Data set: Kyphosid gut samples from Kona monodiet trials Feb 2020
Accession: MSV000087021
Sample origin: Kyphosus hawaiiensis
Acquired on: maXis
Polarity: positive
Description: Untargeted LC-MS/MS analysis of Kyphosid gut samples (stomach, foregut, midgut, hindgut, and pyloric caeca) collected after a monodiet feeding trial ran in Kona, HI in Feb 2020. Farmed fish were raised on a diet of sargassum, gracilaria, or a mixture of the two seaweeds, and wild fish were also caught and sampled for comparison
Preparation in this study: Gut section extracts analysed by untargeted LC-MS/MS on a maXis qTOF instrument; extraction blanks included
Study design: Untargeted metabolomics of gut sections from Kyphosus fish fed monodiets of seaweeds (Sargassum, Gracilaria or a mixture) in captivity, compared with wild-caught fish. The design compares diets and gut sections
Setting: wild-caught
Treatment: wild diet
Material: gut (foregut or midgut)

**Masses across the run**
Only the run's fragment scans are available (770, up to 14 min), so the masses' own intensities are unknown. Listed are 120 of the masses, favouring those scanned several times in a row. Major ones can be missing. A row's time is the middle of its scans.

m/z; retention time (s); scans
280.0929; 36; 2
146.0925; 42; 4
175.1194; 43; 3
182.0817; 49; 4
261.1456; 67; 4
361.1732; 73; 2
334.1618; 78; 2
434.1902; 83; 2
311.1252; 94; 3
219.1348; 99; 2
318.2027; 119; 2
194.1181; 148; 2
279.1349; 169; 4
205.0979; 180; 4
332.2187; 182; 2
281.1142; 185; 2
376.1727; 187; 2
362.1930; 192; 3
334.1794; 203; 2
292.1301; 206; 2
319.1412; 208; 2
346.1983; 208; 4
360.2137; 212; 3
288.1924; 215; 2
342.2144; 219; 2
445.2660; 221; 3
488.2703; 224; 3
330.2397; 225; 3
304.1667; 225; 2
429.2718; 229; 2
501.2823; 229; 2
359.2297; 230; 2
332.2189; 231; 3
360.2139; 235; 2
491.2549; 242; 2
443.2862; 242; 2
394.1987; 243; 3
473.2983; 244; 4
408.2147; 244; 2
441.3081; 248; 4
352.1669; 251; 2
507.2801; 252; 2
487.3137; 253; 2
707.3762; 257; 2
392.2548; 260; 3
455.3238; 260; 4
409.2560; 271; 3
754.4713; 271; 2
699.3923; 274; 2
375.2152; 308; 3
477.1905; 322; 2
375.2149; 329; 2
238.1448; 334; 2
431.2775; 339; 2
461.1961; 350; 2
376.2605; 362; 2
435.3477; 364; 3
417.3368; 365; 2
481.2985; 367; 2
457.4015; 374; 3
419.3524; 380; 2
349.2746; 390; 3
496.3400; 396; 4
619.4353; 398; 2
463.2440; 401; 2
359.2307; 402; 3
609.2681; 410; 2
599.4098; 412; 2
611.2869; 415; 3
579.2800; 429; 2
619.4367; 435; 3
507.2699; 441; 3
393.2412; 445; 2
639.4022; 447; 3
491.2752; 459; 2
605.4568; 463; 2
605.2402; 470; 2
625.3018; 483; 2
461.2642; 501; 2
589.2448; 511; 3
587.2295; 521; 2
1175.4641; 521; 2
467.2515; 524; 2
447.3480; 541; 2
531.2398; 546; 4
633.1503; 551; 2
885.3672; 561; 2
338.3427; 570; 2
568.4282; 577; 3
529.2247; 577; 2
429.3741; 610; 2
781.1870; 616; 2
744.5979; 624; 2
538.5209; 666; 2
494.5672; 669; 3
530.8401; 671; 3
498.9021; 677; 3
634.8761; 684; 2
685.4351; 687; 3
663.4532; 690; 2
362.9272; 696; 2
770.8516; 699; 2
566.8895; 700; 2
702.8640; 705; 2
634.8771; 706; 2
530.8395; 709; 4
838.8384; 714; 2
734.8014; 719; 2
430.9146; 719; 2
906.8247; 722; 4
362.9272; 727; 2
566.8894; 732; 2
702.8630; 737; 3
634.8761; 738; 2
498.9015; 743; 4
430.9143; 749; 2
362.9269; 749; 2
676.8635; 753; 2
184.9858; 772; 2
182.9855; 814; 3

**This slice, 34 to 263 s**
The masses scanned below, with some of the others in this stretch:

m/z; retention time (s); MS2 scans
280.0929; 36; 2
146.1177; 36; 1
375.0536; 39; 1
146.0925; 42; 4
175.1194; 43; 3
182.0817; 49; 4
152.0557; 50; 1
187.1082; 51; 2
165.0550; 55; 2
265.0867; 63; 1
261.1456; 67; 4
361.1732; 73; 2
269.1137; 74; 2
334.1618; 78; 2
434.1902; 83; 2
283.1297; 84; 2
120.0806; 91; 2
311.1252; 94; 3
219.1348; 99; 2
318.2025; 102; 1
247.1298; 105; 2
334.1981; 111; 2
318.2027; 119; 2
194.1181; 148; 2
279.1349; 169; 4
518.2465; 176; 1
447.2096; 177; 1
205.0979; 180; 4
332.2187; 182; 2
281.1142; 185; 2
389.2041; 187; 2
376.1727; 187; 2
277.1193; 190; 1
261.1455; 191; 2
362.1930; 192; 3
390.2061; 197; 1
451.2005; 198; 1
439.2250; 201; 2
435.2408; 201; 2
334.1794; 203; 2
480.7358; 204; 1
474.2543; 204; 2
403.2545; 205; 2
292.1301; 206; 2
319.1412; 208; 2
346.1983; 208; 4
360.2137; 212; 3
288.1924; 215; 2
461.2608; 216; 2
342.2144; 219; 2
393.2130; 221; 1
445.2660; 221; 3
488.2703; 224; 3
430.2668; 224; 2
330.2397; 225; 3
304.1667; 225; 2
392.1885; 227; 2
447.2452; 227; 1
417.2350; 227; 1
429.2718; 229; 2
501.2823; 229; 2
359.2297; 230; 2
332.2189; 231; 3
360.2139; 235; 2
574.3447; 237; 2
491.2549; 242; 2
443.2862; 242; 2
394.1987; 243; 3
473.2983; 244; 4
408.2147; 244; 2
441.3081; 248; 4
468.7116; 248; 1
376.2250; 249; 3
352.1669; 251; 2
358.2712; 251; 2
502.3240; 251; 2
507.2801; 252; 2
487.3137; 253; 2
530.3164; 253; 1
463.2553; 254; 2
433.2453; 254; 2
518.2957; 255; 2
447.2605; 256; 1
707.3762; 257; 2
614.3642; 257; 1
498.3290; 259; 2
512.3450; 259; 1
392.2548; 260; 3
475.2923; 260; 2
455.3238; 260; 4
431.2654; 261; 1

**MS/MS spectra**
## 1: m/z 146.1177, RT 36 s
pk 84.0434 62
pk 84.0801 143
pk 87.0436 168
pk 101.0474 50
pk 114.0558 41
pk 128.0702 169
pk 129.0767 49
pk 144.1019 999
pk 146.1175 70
The ion is C7H16NO2+.

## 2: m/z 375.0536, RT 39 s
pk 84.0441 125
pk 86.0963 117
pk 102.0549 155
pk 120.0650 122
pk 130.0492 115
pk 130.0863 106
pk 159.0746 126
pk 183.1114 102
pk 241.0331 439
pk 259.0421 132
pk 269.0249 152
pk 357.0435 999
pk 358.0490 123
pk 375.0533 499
By mass alone: 130.0863 C6H12NO2+, 130.0492 C5H8NO3+, 120.0650 C4H10NO3+, 102.0549 C4H8NO2+, 86.0963 C5H12N+, 84.0441 C4H6NO+. No formula scored well. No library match.

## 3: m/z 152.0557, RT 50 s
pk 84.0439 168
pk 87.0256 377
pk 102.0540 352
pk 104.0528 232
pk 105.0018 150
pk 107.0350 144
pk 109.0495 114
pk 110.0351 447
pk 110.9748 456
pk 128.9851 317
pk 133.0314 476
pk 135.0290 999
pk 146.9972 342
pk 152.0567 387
Ion formula probably C4H10NO5+. Much of the strong signal is not assigned to this ion.

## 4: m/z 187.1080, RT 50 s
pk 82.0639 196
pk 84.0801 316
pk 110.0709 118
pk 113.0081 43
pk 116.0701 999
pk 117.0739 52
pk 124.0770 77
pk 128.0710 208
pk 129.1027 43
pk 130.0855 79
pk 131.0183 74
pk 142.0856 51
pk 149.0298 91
The ion is C8H15N2O3+. Class: Carboxylic acids and derivatives. A better scan would help confirm this.
Assigned peaks: 142.0856 C7H12NO2+; 130.0855 C6H12NO2+; 129.1027 C6H13N2O+; 128.0710 C6H10NO2+; 116.0701 C5H10NO2+; 84.0801 C5H10N+
Candidates for C8H14N2O3 [M+H]+, with the chance of each: Alanyl-proline, CC(N)C(=O)N1CCCC1C(=O)O (0.37); 1-[2-(methylamino)acetyl]pyrrolidine-2-carboxylic acid, CNCC(=O)N1CCCC1C(=O)O (0.08); something else (0.55)

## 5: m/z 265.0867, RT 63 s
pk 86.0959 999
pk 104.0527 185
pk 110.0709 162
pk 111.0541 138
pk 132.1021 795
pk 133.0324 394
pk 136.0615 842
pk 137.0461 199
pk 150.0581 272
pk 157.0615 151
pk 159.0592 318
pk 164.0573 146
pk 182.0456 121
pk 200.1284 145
By mass alone: 132.1021 C6H14NO2+, 110.0709 C5H8N3+, 86.0959 C5H12N+. No formula scored well. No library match.

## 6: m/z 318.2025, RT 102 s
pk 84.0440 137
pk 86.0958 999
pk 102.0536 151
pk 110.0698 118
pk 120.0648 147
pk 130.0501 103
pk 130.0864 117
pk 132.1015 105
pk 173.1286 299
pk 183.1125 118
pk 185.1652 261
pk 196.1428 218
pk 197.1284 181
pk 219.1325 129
C14H28N3O5+; most likely C14H27N3O5 as [M+H]+. No structure assigned.
Assigned peaks: 219.1325 C9H19N2O4+; 197.1284 C10H17N2O2+; 185.1652 C10H21N2O+; 183.1125 C9H15N2O2+; 173.1286 C8H17N2O2+; 132.1015 C6H14NO2+; 130.0864 C6H12NO2+; 130.0501 C5H8NO3+; 120.0648 C4H10NO3+; 86.0958 C5H12N+; 84.0440 C4H6NO+
Candidates for C14H27N3O5 [M+H]+, with the chance of each: Val-Leu-Ser, CC(C)CC(NC(=O)C(N)C(C)C)C(=O)NC(CO)C(=O)O (0.07); Leu-Ser-Val, CC(C)CC(N)C(=O)NC(CO)C(=O)NC(C(=O)O)C(C)C (0.04); Ser-Leu-Val, CC(C)CC(NC(=O)C(N)CO)C(=O)NC(C(=O)O)C(C)C (0.04); Val-Ile-Ser, CCC(C)C(NC(=O)C(N)C(C)C)C(=O)NC(CO)C(=O)O (0.03); something else (0.82)

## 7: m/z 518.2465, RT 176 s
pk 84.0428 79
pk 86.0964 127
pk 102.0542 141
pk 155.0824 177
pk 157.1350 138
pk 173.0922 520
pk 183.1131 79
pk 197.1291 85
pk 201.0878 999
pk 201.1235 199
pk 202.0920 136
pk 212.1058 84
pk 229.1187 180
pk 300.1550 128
Ion formula probably C21H36N5O10+. A better scan would help confirm this.
Assigned peaks: 300.1550 C13H22N3O5+; 229.1187 C10H17N2O4+; 201.1235 C9H17N2O3+; 201.0878 C8H13N2O4+; 197.1291 C10H17N2O2+; 183.1131 C9H15N2O2+; 173.0922 C7H13N2O3+; 155.0824 C7H11N2O2+; 102.0542 C4H8NO2+; 86.0964 C5H12N+

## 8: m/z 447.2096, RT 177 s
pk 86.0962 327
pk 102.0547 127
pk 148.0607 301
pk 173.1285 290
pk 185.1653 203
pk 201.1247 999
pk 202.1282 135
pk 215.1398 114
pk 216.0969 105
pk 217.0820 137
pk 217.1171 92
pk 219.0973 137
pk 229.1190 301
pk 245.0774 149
By mass alone: 102.0547 C4H8NO2+, 86.0962 C5H12N+. No formula scored well. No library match.

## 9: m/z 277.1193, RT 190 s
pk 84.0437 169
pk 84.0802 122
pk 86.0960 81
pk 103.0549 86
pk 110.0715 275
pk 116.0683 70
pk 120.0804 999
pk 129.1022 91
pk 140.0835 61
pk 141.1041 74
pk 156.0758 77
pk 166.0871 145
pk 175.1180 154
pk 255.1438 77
Ion formula probably C14H17N2O4+. Class: Carboxylic acids and derivatives.
Assigned peaks: 166.0871 C9H12NO2+; 129.1022 C6H13N2O+; 120.0804 C8H10N+; 103.0549 C8H7+; 86.0960 C5H12N+; 84.0802 C5H10N+; 84.0437 C4H6NO+
Candidates for C14H18N2O5 [M+H-H2O]+, with the chance of each: Glutamylphenylalanine, NC(CCC(=O)NC(Cc1ccccc1)C(=O)O)C(=O)O (0.28); something else (0.72)

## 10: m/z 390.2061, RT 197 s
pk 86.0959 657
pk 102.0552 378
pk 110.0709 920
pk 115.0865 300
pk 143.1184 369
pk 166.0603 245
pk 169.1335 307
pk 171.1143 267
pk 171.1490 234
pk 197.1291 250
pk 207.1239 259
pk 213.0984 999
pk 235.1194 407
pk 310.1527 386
By mass alone: 143.1184 C7H15N2O+, 115.0865 C5H11N2O+, 110.0709 C5H8N3+, 102.0552 C4H8NO2+, 86.0959 C5H12N+. No formula scored well. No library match.

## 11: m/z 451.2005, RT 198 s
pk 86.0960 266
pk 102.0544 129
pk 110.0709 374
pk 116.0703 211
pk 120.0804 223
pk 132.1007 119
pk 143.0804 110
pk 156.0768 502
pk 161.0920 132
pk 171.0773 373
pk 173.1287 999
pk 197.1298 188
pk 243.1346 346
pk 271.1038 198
By mass alone: 161.0920 C6H13N2O3+, 143.0804 C6H11N2O2+, 120.0804 C8H10N+, 116.0703 C5H10NO2+, 110.0709 C5H8N3+, 102.0544 C4H8NO2+, 86.0960 C5H12N+. No formula scored well. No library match.

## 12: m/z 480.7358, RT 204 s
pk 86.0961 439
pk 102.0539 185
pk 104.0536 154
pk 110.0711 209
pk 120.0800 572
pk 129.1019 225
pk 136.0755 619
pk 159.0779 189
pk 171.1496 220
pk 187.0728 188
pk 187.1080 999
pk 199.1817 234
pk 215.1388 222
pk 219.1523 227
By mass alone: 171.1496 C9H19N2O+, 120.0800 C8H10N+, 102.0539 C4H8NO2+, 86.0961 C5H12N+. No formula scored well. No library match.

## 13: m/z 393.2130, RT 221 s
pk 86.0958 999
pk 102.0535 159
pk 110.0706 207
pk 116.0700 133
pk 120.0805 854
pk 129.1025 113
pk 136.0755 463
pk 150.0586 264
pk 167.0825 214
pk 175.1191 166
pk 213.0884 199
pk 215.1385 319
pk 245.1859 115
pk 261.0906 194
C19H29N4O5+; most likely C19H28N4O5 as [M+H]+. No structure assigned. A better scan would help confirm this.
Assigned peaks: 261.0906 C16H11N3O+•; 245.1859 C12H25N2O3+; 215.1385 C10H19N2O3+; 213.0884 C12H11N3O+•; 175.1191 C6H15N4O2+; 136.0755 C8H10NO+; 129.1025 C6H13N2O+; 120.0805 C8H10N+; 116.0700 C5H10NO2+; 110.0706 C5H8N3+; 86.0958 C5H12N+
Candidates for C19H28N4O5 [M+H]+, with the chance of each: Val-Gln-Phe, CC(C)C(N)C(=O)NC(CCC(N)=O)C(=O)NC(Cc1ccccc1)C(=O)O (0.33); Gln-Val-Phe, CC(C)C(NC(=O)C(N)CCC(N)=O)C(=O)NC(Cc1ccccc1)C(=O)O (0.03); something else (0.64)

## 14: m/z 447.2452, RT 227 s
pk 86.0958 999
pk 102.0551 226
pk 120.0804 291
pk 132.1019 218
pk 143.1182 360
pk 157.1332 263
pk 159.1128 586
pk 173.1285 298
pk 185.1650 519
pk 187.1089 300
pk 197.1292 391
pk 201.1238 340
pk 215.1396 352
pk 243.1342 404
By mass alone: 159.1128 C7H15N2O2+, 143.1182 C7H15N2O+, 120.0804 C8H10N+, 102.0551 C4H8NO2+, 86.0958 C5H12N+. Formula candidates: C19H35N4O8+ 0.09. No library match.

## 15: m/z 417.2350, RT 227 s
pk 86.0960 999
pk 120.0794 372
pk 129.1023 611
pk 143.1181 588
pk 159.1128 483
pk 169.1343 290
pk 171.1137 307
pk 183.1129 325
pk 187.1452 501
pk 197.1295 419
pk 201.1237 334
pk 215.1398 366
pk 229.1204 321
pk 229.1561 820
C18H33N4O7+; most likely C18H32N4O7 as [M+H]+. No structure assigned. Class: Polypeptides. A better scan would help confirm this.
Assigned peaks: 229.1561 C14H19N3+•; 229.1204 C13H15N3O+•; 215.1398 C10H19N2O3+; 201.1237 C9H17N2O3+; 197.1295 C10H17N2O2+; 183.1129 C9H15N2O2+; 171.1137 C8H15N2O2+; 169.1343 C9H17N2O+; 159.1128 C7H15N2O2+; 143.1181 C7H15N2O+; 129.1023 C6H13N2O+; 86.0960 C5H12N+

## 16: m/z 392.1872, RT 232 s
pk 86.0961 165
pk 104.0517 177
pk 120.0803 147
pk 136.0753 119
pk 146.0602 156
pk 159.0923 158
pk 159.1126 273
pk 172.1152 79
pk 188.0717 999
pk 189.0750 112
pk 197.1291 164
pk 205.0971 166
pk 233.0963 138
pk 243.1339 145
C16H30N3O6S+; most likely C16H29N3O6S as [M+H]+. No structure assigned.
Assigned peaks: 243.1339 C11H19N2O4+; 233.0963 C9H17N2O3S+; 205.0971 C11H13N2O2+; 197.1291 C10H17N2O2+; 172.1152 C9H18NS+; 159.1126 C7H15N2O2+; 159.0923 C10H11N2+; 146.0602 C9H8NO+; 136.0753 C8H10NO+; 120.0803 C8H10N+; 86.0961 C5H12N+

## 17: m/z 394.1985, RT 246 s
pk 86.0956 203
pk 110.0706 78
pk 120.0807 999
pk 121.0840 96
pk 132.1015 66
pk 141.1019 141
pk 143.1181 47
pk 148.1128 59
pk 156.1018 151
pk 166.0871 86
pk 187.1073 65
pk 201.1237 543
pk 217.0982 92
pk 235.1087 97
Tentatively Leu-Asp-Phe, CC(C)CC(N)C(=O)NC(CC(=O)O)C(=O)NC(Cc1ccccc1)C(=O)O or a related isomer (C19H27N3O6, [M+H]+).
Assigned peaks: 235.1087 C12H15N2O3+; 217.0982 C12H13N2O2+; 201.1237 C9H17N2O3+; 187.1073 C8H15N2O3+; 166.0871 C9H12NO2+; 156.1018 C8H14NO2+; 148.1128 C10H14N+; 143.1181 C7H15N2O+; 141.1019 C7H13N2O+; 132.1015 C6H14NO2+; 120.0807 C8H10N+; 110.0706 C5H8N3+; 86.0956 C5H12N+

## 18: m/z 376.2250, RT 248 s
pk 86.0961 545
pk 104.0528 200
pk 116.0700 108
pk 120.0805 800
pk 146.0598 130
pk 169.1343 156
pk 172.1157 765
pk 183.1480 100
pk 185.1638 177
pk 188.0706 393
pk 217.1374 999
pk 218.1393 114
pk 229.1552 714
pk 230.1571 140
Ion formula probably C17H34N3O4S+. A better scan would help confirm this.
Assigned peaks: 229.1552 C11H21N2O3+; 217.1374 C10H21N2OS+; 188.0706 C11H10NO2+; 185.1638 C10H21N2O+; 183.1480 C10H19N2O+; 172.1157 C9H18NS+; 169.1343 C9H17N2O+; 146.0598 C9H8NO+; 120.0805 C8H10N+; 116.0700 C5H10NO2+; 104.0528 C4H10NS+; 86.0961 C5H12N+

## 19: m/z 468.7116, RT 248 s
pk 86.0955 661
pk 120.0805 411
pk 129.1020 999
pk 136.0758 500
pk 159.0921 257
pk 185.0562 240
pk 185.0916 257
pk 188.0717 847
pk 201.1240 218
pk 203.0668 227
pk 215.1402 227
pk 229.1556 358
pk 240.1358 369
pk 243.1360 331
By mass alone: 136.0758 C8H10NO+, 120.0805 C8H10N+, 86.0955 C5H12N+. No formula scored well. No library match.

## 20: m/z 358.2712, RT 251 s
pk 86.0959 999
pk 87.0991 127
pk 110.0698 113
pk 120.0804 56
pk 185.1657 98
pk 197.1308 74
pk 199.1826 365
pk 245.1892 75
C18H36N3O4+; most likely C18H35N3O4 as [M+H]+. No structure assigned.
Assigned peaks: 245.1892 C17H25O+; 185.1657 C10H21N2O+; 120.0804 C8H10N+; 86.0959 C5H12N+
Candidates for C18H35N3O4 [M+H]+, with the chance of each: Leu-leu-leu, CC(C)CC(N)C(=O)NC(CC(C)C)C(=O)NC(CC(C)C)C(=O)O (0.15); Ile-Ile-Ile, CCC(C)C(N)C(=O)NC(C(=O)NC(C(=O)O)C(C)CC)C(C)CC (0.04); something else (0.81)

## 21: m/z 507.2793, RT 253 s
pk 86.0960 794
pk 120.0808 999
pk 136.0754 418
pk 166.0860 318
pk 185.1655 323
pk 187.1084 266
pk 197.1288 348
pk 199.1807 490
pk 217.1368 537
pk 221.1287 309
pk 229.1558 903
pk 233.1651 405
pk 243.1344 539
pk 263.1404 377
C25H39N4O7+; most likely C25H38N4O7 as [M+H]+. No structure assigned.
Assigned peaks: 263.1404 C14H19N2O3+; 243.1344 C11H19N2O4+; 233.1651 C14H21N2O+; 229.1558 C11H21N2O3+; 221.1287 C12H17N2O2+; 199.1807 C11H23N2O+; 197.1288 C10H17N2O2+; 187.1084 C8H15N2O3+; 185.1655 C10H21N2O+; 166.0860 C9H12NO2+; 136.0754 C8H10NO+; 120.0808 C8H10N+; 86.0960 C5H12N+

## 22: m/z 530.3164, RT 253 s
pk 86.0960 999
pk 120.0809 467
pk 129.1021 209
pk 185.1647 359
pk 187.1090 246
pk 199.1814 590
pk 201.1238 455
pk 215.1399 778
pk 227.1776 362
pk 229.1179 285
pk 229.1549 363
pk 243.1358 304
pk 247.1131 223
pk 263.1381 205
By mass alone: 120.0809 C8H10N+, 86.0960 C5H12N+. No formula scored well. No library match.

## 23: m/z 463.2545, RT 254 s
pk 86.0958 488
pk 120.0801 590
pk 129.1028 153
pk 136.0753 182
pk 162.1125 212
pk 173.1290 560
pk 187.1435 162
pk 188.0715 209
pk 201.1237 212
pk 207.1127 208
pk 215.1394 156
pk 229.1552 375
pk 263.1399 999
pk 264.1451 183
C23H35N4O6+; most likely C23H34N4O6 as [M+H]+. No structure assigned.
Assigned peaks: 263.1399 C14H19N2O3+; 229.1552 C11H21N2O3+; 215.1394 C10H19N2O3+; 207.1127 C11H15N2O2+; 201.1237 C9H17N2O3+; 188.0715 C11H10NO2+; 187.1435 C9H19N2O2+; 173.1290 C8H17N2O2+; 162.1125 C7H16NO3+; 136.0753 C8H10NO+; 129.1028 C6H13N2O+; 120.0801 C8H10N+; 86.0958 C5H12N+
Candidates for C23H34N4O6 [M+H]+, with the chance of each: CCC(C)C(NC(=O)C(N)CO)C(=O)N1CCCC1C(=O)NC(Cc1ccccc1)C(=O)O (in silico) (0.06); CC(C)CC(NC(=O)C(N)CO)C(=O)N1CCCC1C(=O)NC(Cc1ccccc1)C(=O)O (in silico) (0.05); something else (0.89)

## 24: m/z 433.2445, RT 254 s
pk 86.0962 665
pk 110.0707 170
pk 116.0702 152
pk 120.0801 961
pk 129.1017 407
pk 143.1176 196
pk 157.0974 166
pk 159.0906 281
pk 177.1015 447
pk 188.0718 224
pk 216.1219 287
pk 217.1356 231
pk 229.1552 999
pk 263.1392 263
By mass alone: 159.0906 C10H11N2+, 120.0801 C8H10N+, 116.0702 C5H10NO2+, 110.0707 C5H8N3+, 86.0962 C5H12N+. No formula scored well. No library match.

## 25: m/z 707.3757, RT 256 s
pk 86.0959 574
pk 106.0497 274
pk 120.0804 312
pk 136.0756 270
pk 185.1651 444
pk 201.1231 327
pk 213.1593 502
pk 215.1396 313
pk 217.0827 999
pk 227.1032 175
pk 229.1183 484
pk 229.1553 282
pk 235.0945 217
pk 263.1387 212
By mass alone: 120.0804 C8H10N+, 106.0497 C3H8NO3+, 86.0959 C5H12N+. No formula scored well. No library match.

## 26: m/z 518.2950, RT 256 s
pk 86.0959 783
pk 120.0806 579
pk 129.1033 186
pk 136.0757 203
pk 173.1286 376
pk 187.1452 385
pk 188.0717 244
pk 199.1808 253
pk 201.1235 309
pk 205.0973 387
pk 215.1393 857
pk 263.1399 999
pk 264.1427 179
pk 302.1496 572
By mass alone: 120.0806 C8H10N+, 86.0959 C5H12N+. No formula scored well. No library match.

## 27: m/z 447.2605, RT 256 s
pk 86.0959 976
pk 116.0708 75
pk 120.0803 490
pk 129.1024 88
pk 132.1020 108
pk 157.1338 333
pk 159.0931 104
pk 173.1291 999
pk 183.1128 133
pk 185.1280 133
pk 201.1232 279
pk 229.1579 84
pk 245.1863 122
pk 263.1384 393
By mass alone: 157.1338 C8H17N2O+, 132.1020 C6H14NO2+, 129.1024 C6H13N2O+, 120.0803 C8H10N+, 116.0708 C5H10NO2+, 86.0959 C5H12N+. Formula candidates: C23H35N4O5+ 0.09. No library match.

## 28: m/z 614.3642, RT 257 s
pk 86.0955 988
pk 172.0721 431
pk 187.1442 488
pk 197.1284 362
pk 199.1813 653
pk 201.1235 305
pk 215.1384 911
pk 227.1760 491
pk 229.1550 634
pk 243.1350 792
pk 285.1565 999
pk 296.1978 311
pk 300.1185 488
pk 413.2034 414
By mass alone: 86.0955 C5H12N+. No formula scored well. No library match.

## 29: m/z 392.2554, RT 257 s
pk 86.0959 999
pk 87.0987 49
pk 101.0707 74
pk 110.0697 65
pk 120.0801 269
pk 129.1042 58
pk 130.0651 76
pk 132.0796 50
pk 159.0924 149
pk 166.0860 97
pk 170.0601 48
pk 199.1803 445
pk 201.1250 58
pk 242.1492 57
C21H34N3O4+; most likely C21H33N3O4 as [M+H]+. No structure assigned.
Assigned peaks: 242.1492 C11H20N3O3+; 199.1803 C11H23N2O+; 170.0601 C11H8NO+; 166.0860 C9H12NO2+; 159.0924 C10H11N2+; 130.0651 C9H8N+; 120.0801 C8H10N+; 101.0707 C4H9N2O+; 86.0959 C5H12N+
Candidates for C21H33N3O4 [M+H]+, with the chance of each: Leu-Leu-Phe, CC(C)CC(N)C(=O)NC(CC(C)C)C(=O)NC(Cc1ccccc1)C(=O)O (0.23); Ile-Leu-Phe, CCC(C)C(N)C(=O)NC(CC(C)C)C(=O)NC(Cc1ccccc1)C(=O)O (0.04); Leu-Ile-Phe, CCC(C)C(NC(=O)C(N)CC(C)C)C(=O)NC(Cc1ccccc1)C(=O)O (0.03); something else (0.70)

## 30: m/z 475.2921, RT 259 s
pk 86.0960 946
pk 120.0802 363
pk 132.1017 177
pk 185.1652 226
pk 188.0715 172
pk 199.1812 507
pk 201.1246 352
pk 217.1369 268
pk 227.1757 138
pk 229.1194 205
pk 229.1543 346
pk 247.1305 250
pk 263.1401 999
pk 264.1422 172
Ion formula probably C25H39N4O5+.
Assigned peaks: 263.1401 C14H19N2O3+; 247.1305 C13H17N3O2+•; 229.1543 C11H21N2O3+; 229.1194 C10H17N2O4+; 227.1757 C12H23N2O2+; 199.1812 C11H23N2O+; 188.0715 C11H10NO2+; 185.1652 C10H21N2O+; 132.1017 C6H14NO2+; 120.0802 C8H10N+; 86.0960 C5H12N+

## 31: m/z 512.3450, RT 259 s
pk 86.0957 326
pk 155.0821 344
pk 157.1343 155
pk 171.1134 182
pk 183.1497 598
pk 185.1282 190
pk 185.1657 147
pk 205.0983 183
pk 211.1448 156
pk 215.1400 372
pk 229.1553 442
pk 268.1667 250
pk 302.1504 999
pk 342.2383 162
Ion formula probably C25H46N5O6+. A better scan would help confirm this.
Assigned peaks: 342.2383 C17H32N3O4+; 229.1553 C11H21N2O3+; 215.1400 C10H19N2O3+; 211.1448 C11H19N2O2+; 185.1657 C10H21N2O+; 185.1282 C9H17N2O2+; 183.1497 C10H19N2O+; 171.1134 C8H15N2O2+; 157.1343 C8H17N2O+; 155.0821 C7H11N2O2+; 86.0957 C5H12N+

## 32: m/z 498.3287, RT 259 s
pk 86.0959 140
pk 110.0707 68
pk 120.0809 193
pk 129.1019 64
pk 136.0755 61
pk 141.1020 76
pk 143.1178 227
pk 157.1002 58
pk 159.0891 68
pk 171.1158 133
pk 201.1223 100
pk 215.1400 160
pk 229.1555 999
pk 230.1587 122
C24H44N5O6+; most likely C24H43N5O6 as [M+H]+. No structure assigned.
Assigned peaks: 229.1555 C11H21N2O3+; 215.1400 C10H19N2O3+; 201.1223 C9H17N2O3+; 171.1158 C13H15+; 157.1002 C12H13+; 143.1178 C7H15N2O+; 141.1020 C7H13N2O+; 136.0755 C8H10NO+; 129.1019 C6H13N2O+; 120.0809 C8H10N+; 110.0707 C5H8N3+; 86.0959 C5H12N+

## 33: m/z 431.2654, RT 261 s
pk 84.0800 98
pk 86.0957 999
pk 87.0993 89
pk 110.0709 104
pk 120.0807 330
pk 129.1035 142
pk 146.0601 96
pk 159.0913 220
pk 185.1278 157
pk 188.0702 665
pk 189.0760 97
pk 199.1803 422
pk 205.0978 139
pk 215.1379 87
C23H35N4O4+; most likely C23H34N4O4 as [M+H]+. No structure assigned. Class: Polypeptides.
Assigned peaks: 215.1379 C10H19N2O3+; 205.0978 C11H13N2O2+; 199.1803 C11H23N2O+; 188.0702 C11H10NO2+; 185.1278 C9H17N2O2+; 159.0913 C10H11N2+; 146.0601 C9H8NO+; 120.0807 C8H10N+; 110.0709 C5H8N3+; 86.0957 C5H12N+; 84.0800 C5H10N+
Candidates for C23H34N4O4 [M+H]+, with the chance of each: CC(C)CC(N)C(=O)NC(CC(C)C)C(=O)NC(Cc1c[nH]c2ccccc12)C(=O)O (0.17); CCC(C)C(N)C(=O)NC(CC(C)C)C(=O)NC(Cc1c[nH]c2ccccc12)C(=O)O (0.04); CCC(C)C(NC(=O)C(N)CC(C)C)C(=O)NC(Cc1c[nH]c2ccccc12)C(=O)O (0.03); something else (0.76)

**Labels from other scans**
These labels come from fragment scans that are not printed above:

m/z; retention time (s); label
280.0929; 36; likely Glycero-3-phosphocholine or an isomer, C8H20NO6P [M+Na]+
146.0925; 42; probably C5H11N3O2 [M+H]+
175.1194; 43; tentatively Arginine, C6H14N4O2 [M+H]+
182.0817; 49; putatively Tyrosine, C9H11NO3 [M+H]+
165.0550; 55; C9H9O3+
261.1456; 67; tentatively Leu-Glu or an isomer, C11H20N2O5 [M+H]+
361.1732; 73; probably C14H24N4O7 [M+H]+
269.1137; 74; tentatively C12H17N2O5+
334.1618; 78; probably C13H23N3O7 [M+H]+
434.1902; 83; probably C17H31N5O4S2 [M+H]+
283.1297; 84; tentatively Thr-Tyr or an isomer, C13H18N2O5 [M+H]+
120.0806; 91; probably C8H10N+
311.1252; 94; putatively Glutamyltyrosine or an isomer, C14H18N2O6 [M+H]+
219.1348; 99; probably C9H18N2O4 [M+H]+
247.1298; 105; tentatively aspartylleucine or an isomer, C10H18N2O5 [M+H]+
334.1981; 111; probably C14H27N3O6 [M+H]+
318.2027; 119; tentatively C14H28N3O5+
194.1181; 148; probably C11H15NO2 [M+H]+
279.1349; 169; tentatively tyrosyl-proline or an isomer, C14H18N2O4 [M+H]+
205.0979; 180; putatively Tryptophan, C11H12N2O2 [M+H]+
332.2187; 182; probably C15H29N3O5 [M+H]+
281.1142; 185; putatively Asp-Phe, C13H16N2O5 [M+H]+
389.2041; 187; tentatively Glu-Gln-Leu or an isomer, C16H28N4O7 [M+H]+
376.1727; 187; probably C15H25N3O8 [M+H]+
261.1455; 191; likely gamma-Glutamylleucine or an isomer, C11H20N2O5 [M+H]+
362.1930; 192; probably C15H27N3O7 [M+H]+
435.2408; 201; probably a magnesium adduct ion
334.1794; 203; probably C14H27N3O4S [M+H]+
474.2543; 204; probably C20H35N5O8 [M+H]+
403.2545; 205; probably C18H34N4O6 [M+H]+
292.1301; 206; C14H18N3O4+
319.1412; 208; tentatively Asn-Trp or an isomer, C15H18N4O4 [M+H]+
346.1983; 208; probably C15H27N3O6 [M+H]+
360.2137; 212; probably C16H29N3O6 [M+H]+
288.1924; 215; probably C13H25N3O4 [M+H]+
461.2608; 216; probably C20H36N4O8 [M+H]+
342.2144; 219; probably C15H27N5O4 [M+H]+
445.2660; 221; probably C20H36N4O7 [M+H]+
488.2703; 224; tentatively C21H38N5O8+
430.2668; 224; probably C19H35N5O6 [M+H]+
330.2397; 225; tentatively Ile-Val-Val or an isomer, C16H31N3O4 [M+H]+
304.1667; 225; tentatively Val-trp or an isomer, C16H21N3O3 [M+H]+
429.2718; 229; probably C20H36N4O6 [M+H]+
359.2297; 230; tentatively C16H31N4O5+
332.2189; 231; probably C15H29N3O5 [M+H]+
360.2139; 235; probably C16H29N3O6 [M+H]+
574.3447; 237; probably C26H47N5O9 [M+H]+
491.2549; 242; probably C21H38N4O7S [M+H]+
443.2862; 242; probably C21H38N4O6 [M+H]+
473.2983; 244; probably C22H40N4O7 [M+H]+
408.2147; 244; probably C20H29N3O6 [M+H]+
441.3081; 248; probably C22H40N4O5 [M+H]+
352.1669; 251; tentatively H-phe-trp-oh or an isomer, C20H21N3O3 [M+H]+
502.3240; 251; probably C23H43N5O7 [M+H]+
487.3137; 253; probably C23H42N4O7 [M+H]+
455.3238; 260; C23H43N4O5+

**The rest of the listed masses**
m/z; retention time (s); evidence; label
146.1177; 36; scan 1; probably C7H16NO2+
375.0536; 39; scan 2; unlabelled
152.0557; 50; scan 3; tentatively C4H10NO5+ (the spectrum may be mixed)
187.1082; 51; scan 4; probably C8H15N2O3+
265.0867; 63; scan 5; unlabelled
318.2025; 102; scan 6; probably C14H27N3O5 [M+H]+
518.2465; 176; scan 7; tentatively C21H36N5O10+
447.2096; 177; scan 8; unlabelled
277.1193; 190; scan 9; tentatively C14H17N2O4+
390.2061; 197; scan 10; unlabelled
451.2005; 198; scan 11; unlabelled
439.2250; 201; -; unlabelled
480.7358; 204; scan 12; unlabelled
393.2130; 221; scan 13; probably C19H28N4O5 [M+H]+
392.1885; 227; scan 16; probably C16H29N3O6S [M+H]+
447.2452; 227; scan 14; unlabelled
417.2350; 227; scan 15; probably C18H32N4O7 [M+H]+
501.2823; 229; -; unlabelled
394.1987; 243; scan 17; tentatively Leu-Asp-Phe or an isomer, C19H27N3O6 [M+H]+
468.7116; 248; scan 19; unlabelled
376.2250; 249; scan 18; tentatively C17H34N3O4S+
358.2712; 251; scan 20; probably C18H35N3O4 [M+H]+
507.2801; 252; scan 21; probably C25H38N4O7 [M+H]+
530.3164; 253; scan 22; unlabelled
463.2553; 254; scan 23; probably C23H34N4O6 [M+H]+
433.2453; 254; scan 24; unlabelled
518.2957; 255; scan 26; unlabelled
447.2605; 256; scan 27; unlabelled
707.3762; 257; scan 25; unlabelled
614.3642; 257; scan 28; unlabelled
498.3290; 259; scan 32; probably C24H43N5O6 [M+H]+
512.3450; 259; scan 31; tentatively C25H46N5O6+
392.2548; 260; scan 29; probably C21H33N3O4 [M+H]+
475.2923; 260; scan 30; tentatively C25H39N4O5+
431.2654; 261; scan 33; probably C23H34N4O4 [M+H]+